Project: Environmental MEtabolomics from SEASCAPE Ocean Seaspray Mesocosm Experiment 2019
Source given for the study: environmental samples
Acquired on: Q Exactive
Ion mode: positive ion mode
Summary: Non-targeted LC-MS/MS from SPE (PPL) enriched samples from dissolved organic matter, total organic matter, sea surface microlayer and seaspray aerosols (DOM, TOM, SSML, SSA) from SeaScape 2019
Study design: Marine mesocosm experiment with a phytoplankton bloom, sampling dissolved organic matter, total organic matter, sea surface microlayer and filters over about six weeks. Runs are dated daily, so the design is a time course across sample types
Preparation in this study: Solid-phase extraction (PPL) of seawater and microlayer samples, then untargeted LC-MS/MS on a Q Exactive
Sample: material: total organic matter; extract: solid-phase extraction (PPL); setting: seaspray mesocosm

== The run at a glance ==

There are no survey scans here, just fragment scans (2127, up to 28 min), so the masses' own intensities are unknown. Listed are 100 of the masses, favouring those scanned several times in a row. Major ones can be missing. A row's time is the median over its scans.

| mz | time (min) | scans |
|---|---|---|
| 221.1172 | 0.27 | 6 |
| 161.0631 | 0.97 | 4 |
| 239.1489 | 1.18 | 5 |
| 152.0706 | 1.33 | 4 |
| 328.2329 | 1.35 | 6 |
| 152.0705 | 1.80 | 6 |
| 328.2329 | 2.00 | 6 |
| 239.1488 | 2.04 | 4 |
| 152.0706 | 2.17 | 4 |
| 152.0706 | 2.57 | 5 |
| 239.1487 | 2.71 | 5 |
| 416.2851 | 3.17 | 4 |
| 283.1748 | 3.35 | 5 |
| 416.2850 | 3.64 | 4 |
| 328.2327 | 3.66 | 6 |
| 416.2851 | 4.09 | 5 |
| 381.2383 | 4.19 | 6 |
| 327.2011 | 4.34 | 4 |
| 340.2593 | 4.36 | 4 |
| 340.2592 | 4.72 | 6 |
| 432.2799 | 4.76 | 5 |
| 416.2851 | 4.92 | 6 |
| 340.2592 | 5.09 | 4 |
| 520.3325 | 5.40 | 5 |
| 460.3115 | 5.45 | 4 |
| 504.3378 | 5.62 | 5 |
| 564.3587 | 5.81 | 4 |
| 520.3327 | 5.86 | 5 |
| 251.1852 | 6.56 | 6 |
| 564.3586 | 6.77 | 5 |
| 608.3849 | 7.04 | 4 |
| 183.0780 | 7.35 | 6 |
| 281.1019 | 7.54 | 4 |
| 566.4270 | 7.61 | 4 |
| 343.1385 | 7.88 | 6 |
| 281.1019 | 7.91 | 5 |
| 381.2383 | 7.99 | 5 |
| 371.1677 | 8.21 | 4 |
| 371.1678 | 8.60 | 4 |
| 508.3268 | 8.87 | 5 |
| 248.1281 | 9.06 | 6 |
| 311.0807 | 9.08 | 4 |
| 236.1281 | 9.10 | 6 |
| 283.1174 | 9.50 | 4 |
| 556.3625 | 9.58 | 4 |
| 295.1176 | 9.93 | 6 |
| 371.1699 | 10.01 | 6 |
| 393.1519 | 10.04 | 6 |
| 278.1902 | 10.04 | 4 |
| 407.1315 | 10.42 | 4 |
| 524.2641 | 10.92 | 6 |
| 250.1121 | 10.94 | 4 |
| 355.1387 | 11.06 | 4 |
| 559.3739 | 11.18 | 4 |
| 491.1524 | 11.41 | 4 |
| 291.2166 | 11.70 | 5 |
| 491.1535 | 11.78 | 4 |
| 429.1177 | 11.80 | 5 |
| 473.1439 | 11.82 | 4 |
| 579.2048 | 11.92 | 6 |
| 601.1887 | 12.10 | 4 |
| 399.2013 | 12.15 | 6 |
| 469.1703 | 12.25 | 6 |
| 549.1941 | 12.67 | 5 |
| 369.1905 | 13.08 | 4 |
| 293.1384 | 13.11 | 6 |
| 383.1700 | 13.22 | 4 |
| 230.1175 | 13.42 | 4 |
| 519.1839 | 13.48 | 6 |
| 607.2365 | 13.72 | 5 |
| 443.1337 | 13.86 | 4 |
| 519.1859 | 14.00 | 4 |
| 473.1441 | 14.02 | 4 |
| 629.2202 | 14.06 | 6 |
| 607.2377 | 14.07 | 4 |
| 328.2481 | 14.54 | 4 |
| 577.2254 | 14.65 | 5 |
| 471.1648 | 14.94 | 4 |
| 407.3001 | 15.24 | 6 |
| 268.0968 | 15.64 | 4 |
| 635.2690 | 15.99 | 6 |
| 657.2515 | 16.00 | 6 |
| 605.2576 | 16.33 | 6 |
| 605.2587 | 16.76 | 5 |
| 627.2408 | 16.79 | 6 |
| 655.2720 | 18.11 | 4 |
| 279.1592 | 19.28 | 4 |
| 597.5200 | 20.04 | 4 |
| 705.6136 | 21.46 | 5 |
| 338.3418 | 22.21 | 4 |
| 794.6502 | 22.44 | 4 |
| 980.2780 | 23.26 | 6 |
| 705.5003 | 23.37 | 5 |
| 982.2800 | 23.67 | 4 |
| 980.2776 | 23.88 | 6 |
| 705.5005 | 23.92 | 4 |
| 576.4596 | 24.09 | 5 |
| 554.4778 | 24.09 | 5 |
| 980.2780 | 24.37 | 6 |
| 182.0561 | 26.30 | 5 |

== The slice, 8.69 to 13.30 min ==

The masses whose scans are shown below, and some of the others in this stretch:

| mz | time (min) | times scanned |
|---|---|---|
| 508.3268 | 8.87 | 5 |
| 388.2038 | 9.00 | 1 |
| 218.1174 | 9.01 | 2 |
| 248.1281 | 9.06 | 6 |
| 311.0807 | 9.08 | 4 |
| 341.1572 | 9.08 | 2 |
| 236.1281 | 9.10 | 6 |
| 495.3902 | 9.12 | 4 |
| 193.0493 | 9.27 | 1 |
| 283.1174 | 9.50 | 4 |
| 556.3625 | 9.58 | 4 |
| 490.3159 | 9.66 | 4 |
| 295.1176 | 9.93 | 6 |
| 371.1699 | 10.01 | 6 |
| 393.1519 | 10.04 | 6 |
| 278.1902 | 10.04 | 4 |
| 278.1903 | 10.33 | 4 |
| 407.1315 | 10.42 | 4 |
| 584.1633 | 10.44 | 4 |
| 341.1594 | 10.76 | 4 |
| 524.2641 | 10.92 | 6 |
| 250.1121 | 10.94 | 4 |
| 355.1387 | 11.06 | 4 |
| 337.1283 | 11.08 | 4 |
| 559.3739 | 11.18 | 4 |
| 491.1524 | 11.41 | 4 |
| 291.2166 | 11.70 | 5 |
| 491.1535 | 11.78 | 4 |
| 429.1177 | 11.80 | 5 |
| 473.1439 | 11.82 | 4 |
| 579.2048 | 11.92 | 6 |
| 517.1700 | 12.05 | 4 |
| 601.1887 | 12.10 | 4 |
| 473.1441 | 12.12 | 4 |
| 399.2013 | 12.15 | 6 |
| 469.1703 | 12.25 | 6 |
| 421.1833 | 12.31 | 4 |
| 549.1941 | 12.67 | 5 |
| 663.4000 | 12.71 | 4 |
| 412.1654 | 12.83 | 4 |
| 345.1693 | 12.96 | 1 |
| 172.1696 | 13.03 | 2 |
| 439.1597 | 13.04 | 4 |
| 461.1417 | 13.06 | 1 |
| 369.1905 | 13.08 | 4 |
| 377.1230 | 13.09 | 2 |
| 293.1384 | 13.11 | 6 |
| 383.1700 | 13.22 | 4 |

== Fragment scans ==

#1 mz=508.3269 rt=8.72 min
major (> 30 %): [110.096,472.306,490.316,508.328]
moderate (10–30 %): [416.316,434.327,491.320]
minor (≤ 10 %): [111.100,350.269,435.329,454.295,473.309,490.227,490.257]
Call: The ion is C28H46NO7+.
Peak formulas, by exact mass:
508.328: C28H46NO7+ (precursor)
490.316: C28H44NO6+ loss of H2O
472.306: C28H42NO5+ loss of 2 H2O
454.295: C28H40NO4+ loss of 3 H2O
434.327: C26H44NO4+ loss of C2H2O3
416.316: C26H42NO3+ loss of C2H4O4
110.096: C7H12N+

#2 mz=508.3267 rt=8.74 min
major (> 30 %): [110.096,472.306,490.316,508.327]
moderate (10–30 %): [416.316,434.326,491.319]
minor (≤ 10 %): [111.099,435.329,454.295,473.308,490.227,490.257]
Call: The ion is C28H46NO7+.
Peak formulas, by exact mass:
508.327: C28H46NO7+ (precursor)
490.316: C28H44NO6+ loss of H2O
472.306: C28H42NO5+ loss of 2 H2O
454.295: C28H40NO4+ loss of 3 H2O
434.326: C26H44NO4+ loss of C2H2O3
416.316: C26H42NO3+ loss of C2H4O4
110.096: C7H12N+

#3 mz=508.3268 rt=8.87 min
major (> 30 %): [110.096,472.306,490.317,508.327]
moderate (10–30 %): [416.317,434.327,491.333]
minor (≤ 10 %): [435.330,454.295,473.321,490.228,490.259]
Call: The ion is C28H46NO7+.
Peak formulas, by exact mass:
508.327: C28H46NO7+ (precursor)
490.317: C28H44NO6+ loss of H2O
472.306: C28H42NO5+ loss of 2 H2O
454.295: C28H40NO4+ loss of 3 H2O
434.327: C26H44NO4+ loss of C2H2O3
416.317: C26H42NO3+ loss of C2H4O4
110.096: C7H12N+

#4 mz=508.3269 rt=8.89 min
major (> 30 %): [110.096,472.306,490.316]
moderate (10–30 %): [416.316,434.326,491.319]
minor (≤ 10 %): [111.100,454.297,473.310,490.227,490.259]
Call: The ion is C28H46NO7+.
Peak formulas, by exact mass:
490.316: C28H44NO6+ loss of H2O
472.306: C28H42NO5+ loss of 2 H2O
434.326: C26H44NO4+ loss of C2H2O3
416.316: C26H42NO3+ loss of C2H4O4
110.096: C7H12N+

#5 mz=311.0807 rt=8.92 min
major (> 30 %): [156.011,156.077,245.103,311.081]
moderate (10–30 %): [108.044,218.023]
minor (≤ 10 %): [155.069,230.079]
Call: C12H14N4O4S, seen as [M+H]+. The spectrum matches Sulfadimethoxine, O(C)c1cc(NS(=O)(=O)c2ccc(N)cc2)nc(OC)n1 (MSI level 2). Ambiguous: Sulfadoxine (COc1ncnc(NS(=O)(=O)c2ccc(N)cc2)c1OC) fits too.
Peak formulas, by exact mass:
311.081: C12H15N4O4S+ (precursor)
245.103: C12H13N4O2+ loss of H2O2S
218.023: C6H8N3O4S+ loss of C6H7N
156.077: C6H10N3O2+
156.011: C6H6NO2S+
108.044: C6H6NO+

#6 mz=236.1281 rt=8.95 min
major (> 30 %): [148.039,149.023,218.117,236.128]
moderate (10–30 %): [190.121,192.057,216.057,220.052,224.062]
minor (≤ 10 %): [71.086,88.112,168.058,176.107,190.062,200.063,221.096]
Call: Likely formula C13H17NO3 ([M+H]+, ion C13H18NO3+).
Ranked candidates for C13H17NO3 [M+H]+:
2-(2-methylbutylcarbamoyl)benzoic acid, CCC(C)CNC(=O)c1ccccc1C(=O)O 19%
2-(3-methylbutylcarbamoyl)benzoic acid, CC(C)CCNC(=O)c1ccccc1C(=O)O 5%
other 76%
Peak formulas, by exact mass:
236.128: C13H18NO3+ (precursor)
218.117: C13H16NO2+ loss of H2O
176.107: C11H14NO+ loss of C2H4O2
149.023: C8H5O3+ loss of C5H13N
148.039: C8H6NO2+ loss of C5H12O
88.112: C5H14N+
71.086: C5H11+

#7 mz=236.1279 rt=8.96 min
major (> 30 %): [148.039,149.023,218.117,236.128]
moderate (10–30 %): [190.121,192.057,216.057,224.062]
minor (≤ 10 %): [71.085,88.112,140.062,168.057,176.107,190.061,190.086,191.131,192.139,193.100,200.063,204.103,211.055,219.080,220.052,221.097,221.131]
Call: Likely formula C13H17NO3 ([M+H]+, ion C13H18NO3+).
Ranked candidates for C13H17NO3 [M+H]+:
2-(2-methylbutylcarbamoyl)benzoic acid, CCC(C)CNC(=O)c1ccccc1C(=O)O 19%
2-(3-methylbutylcarbamoyl)benzoic acid, CC(C)CCNC(=O)c1ccccc1C(=O)O 5%
other 76%
Peak formulas, by exact mass:
236.128: C13H18NO3+ (precursor)
218.117: C13H16NO2+ loss of H2O
204.103: C12H14NO2+ loss of CH4O
149.023: C8H5O3+ loss of C5H13N
148.039: C8H6NO2+ loss of C5H12O
88.112: C5H14N+
71.085: C5H11+

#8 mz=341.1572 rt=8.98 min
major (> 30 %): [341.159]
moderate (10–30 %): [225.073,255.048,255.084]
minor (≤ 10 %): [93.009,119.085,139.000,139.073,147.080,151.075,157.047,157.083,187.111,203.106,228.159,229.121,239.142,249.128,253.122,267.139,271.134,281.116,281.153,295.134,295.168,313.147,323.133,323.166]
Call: Likely formula C15H26O7 ([M+Na]+, ion C15H26NaO7+).
Peak formulas, by exact mass:
341.159: C15H26NaO7+ (precursor)
255.084: C10H16NaO6+ loss of C5H10O
255.048: C9H12NaO7+ loss of C6H14
225.073: C9H14NaO5+
203.106: C13H15O2+
157.083: C6H14NaO3+
157.047: C5H10NaO4+
151.075: C9H11O2+
139.073: C6H12NaO2+
139.000: C4H4NaO4+
119.085: C9H11+

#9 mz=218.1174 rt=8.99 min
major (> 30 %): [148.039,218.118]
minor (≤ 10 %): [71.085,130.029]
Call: The ion is C13H16NO2+.
Ranked candidates:
2-pentylisoindole-1,3-dione, CCCCCN1C(=O)c2ccccc2C1=O as [M+H]+ 17%
2-(2,2-dimethylpropyl)isoindole-1,3-dione, CC(C)(C)CN1C(=O)c2ccccc2C1=O as [M+H]+ 5%
2-[(2S)-2-methylbutyl]isoindole-1,3-dione, CCC(C)CN1C(=O)c2ccccc2C1=O as [M+H]+ 5%
2-(3-methylbutyl)isoindole-1,3-dione, CC(C)CCN1C(=O)c2ccccc2C1=O as [M+H]+ 5%
2-(3-methylbutylcarbamoyl)benzoic acid, CC(C)CCNC(=O)c1ccccc1C(=O)O as [M+H-H2O]+ 3%
other 65%
Peak formulas, by exact mass:
218.118: C13H16NO2+ (precursor)
148.039: C8H6NO2+ loss of C5H10
71.085: C5H11+

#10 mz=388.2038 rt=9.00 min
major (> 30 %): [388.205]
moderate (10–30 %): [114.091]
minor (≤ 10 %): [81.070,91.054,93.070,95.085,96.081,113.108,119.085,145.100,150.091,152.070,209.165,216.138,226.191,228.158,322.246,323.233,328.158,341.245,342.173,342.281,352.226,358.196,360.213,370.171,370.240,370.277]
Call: Mass differences fit HCl to 352.226. Low-mass fragments fit 119.085 C9H11+, 114.091 C6H12NO+, 113.108 C6H13N2+, 96.081 C6H10N+, 93.070 C7H9+, 91.054 C7H7+, 81.070 C6H9+. Formula: undetermined. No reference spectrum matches.

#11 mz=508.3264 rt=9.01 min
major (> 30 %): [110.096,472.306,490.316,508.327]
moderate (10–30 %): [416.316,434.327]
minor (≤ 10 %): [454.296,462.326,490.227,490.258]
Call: The ion is C28H46NO7+.
Peak formulas, by exact mass:
508.327: C28H46NO7+ (precursor)
490.316: C28H44NO6+ loss of H2O
472.306: C28H42NO5+ loss of 2 H2O
454.296: C28H40NO4+ loss of 3 H2O
434.327: C26H44NO4+ loss of C2H2O3
416.316: C26H42NO3+ loss of C2H4O4
110.096: C7H12N+

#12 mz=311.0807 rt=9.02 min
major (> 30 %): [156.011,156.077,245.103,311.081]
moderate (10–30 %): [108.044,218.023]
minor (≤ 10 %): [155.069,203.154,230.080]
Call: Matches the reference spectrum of Sulfadimethoxine. Formula C12H14N4O4S, ion [M+H]+, structure COc1cc(NS(=O)(=O)c2ccc(N)cc2)nc(OC)n1. No standard was run, so an isomer is possible.
Peak formulas, by exact mass:
311.081: C12H15N4O4S+ (precursor)
245.103: C12H13N4O2+ loss of H2O2S
218.023: C6H8N3O4S+ from *S(=O)(=O)Nc1cc(OC)nc(OC)n1
156.077: C6H10N3O2+ from *Nc1cc(OC)nc(OC)n1
156.011: C6H6NO2S+ from *S(=O)(=O)c1ccc(N)cc1
108.044: C6H6NO+

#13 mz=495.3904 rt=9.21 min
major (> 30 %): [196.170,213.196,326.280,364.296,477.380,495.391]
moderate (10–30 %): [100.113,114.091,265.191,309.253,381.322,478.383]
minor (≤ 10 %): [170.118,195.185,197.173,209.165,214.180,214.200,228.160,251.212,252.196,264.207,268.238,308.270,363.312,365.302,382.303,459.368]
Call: Likely formula C27H50N4O4 ([M+H]+, ion C27H51N4O4+).
Peak formulas, by exact mass:
495.391: C27H51N4O4+ (precursor)
477.380: C27H49N4O3+ loss of H2O
459.368: C27H47N4O2+ loss of 2 H2O
381.322: C21H41N4O2+
364.296: C21H38N3O2+
363.312: C21H39N4O+
326.280: C18H36N3O2+
309.253: C18H33N2O2+
308.270: C18H34N3O+
268.238: C15H30N3O+
265.191: C15H25N2O2+
264.207: C15H26N3O+
252.196: C15H26NO2+
251.212: C15H27N2O+
228.160: C12H22NO3+
214.180: C12H24NO2+
213.196: C12H25N2O+
209.165: C12H21N2O+
196.170: C12H22NO+
195.185: C12H23N2+
170.118: C9H16NO2+
114.091: C6H12NO+

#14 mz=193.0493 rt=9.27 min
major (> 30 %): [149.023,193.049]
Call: The ion is C10H9O4+.
Ranked candidates:
4-[(2-hydroxyethoxy)carbonyl]benzoic acid, O=C(O)c1ccc(C(=O)OCCO)cc1 as [M+H-H2O]+ 14%
3,4-dihydro-2,5-benzodioxocine-1,6-dione, O=C1OCCOC(=O)c2ccccc21 as [M+H]+ 9%
3,6-dioxabicyclo[6.3.1]dodeca-1(12),8,10-triene-2,7-dione, O=C1OCCOC(=O)c2cccc1c2 as [M+H]+ 7%
3,6-dioxabicyclo[6.2.2]dodeca-1(10),8,11-triene-2,7-dione, O=C1OCCOC(=O)c2ccc1cc2 as [M+H]+ 5%
other 65%
Peak formulas, by exact mass:
193.049: C10H9O4+ (precursor)
149.023: C8H5O3+ loss of C2H4O

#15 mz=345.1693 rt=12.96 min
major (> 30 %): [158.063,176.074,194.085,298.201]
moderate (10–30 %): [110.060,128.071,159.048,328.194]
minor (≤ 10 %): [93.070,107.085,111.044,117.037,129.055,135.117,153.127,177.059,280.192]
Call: Low-mass fragments fit 135.117 C10H15+, 129.055 C6H9O3+, 128.071 C6H10NO2+, 110.060 C6H8NO+. Formula: undetermined. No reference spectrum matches.

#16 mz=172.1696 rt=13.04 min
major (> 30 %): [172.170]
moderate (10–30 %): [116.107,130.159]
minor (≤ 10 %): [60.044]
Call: [M+H]+ of C10H21NO, probably N,N-Dibutylacetamide, CCCCN(CCCC)C(C)=O.
Ranked candidates for C10H21NO [M+H]+:
N,N-Dibutylacetamide, CCCCN(CCCC)C(C)=O 71%
other 29%
Peak formulas, by exact mass:
172.170: C10H22NO+ (precursor)
130.159: C8H20N+ loss of C2H2O
116.107: C6H14NO+ from *N(CCCC)C(C)=O
60.044: C2H6NO+

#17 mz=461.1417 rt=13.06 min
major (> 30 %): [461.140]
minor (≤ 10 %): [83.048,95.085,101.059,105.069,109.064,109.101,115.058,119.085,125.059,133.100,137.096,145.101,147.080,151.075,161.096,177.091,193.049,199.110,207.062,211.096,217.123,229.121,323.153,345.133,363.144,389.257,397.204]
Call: Best ion formula, uncertain: C21H26NaO10+.
Peak formulas, by exact mass:
461.140: C21H26NaO10+ (precursor)
363.144: C19H23O7+ loss of C2H3NaO3
345.133: C19H21O6+
229.121: C13H18NaO2+
217.123: C14H17O2+
211.096: C11H15O4+
207.062: C9H12NaO4+
193.049: C10H9O4+
177.091: C11H13O2+
161.096: C11H13O+
151.075: C9H11O2+
147.080: C10H11O+
145.101: C11H13+
137.096: C9H13O+
133.100: C10H13+
125.059: C7H9O2+
119.085: C9H11+
109.101: C8H13+
109.064: C7H9O+
105.069: C8H9+
101.059: C5H9O2+
95.085: C7H11+
83.048: C5H7O+

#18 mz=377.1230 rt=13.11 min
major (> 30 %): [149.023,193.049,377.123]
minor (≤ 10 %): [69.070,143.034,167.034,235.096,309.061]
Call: Likely formula C19H20O8 ([M+H]+, ion C19H21O8+).
Peak formulas, by exact mass:
377.123: C19H21O8+ (precursor)
235.096: C13H15O4+
193.049: C10H9O4+
149.023: C8H5O3+
143.034: C6H7O4+
69.070: C5H9+

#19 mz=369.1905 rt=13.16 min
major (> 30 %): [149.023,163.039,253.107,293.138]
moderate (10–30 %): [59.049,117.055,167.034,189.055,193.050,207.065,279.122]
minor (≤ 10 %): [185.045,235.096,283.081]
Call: Likely formula C19H28O7 ([M+H]+, ion C19H29O7+).
Peak formulas, by exact mass:
293.138: C16H21O5+ loss of C3H8O2
283.081: C13H15O7+ loss of C6H14
279.122: C15H19O5+ loss of C4H10O2
253.107: C13H17O5+
207.065: C11H11O4+
193.050: C10H9O4+
189.055: C11H9O3+
185.045: C8H9O5+
167.034: C8H7O4+
163.039: C9H7O3+
149.023: C8H5O3+
117.055: C5H9O3+
59.049: C3H7O+

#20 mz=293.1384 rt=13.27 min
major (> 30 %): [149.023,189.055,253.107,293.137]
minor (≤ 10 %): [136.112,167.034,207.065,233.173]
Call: Best ion formula, uncertain: C16H21O5+.
Peak formulas, by exact mass:
293.137: C16H21O5+ (precursor)
253.107: C13H17O5+ loss of C3H4
189.055: C11H9O3+
167.034: C8H7O4+
149.023: C8H5O3+

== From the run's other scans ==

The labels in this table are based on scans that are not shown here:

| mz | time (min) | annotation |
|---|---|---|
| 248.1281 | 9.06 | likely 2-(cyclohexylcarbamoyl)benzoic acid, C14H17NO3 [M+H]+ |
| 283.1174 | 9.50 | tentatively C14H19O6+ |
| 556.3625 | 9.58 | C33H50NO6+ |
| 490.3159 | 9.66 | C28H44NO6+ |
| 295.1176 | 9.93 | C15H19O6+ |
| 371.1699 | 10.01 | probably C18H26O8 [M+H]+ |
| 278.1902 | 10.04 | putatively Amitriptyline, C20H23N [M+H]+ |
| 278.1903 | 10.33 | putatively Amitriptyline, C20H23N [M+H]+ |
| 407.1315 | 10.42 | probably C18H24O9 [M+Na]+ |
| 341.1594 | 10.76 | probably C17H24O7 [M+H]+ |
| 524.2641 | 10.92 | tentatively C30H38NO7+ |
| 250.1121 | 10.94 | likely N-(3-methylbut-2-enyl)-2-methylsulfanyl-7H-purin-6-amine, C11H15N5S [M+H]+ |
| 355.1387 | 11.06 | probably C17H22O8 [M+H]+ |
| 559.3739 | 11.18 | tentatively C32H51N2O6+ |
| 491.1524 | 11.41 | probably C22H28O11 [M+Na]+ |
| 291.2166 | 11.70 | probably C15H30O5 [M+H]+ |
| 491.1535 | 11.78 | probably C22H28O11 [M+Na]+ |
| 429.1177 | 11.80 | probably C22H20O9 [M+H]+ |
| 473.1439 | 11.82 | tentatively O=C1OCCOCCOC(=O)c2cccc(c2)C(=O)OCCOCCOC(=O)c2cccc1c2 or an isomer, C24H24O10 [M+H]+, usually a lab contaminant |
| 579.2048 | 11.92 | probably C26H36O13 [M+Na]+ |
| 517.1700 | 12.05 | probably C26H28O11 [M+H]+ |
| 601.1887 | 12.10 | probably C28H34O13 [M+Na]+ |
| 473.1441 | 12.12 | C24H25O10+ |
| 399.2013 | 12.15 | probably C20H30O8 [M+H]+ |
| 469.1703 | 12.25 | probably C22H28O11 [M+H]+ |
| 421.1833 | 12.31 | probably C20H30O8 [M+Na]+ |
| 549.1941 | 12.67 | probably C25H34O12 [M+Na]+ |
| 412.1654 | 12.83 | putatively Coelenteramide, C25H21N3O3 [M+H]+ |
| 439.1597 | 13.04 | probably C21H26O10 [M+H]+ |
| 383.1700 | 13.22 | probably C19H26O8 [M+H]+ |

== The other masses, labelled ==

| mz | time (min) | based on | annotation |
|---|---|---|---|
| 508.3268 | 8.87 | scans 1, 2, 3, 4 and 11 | C28H46NO7+ |
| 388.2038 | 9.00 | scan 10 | no label |
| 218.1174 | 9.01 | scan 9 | C13H16NO2+ |
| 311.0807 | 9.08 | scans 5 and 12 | putatively Sulfadimethoxine or an isomer, C12H14N4O4S [M+H]+, often an added standard |
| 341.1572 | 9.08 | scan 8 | probably C15H26O7 [M+Na]+ |
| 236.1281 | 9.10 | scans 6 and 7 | probably C13H17NO3 [M+H]+ |
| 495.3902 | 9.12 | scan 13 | probably C27H50N4O4 [M+H]+ |
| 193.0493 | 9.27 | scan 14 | C10H9O4+ |
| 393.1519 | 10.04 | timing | probably [M+Na]+ of the molecule that gives 371.1699 (C18H26O8) |
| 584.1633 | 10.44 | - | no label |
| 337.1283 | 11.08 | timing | probably [M+H-H2O]+ of the molecule that gives 355.1387 (C17H22O8) |
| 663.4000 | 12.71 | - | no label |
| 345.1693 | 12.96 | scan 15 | no label |
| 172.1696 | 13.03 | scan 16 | likely N,N-Dibutylacetamide, C10H21NO [M+H]+, usually a lab contaminant |
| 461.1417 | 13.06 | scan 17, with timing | probably [M+Na]+ of the molecule that gives 439.1597 (C21H26O10) |
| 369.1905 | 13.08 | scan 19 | probably C19H28O7 [M+H]+ |
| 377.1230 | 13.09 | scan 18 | probably C19H20O8 [M+H]+ |
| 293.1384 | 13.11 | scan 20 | tentatively C16H21O5+ |

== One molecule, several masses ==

- At 10.01 min, 2 masses probably come from one molecule, C18H26O8: 371.1699 [M+H]+ and 393.1519 [M+Na]+.
- At 11.06 min, 2 masses probably come from one molecule, C17H22O8: 355.1387 [M+H]+ and 337.1283 [M+H-H2O]+.
- At 13.04 min, 2 masses probably come from one molecule, C21H26O10: 439.1597 [M+H]+ and 461.1417 [M+Na]+.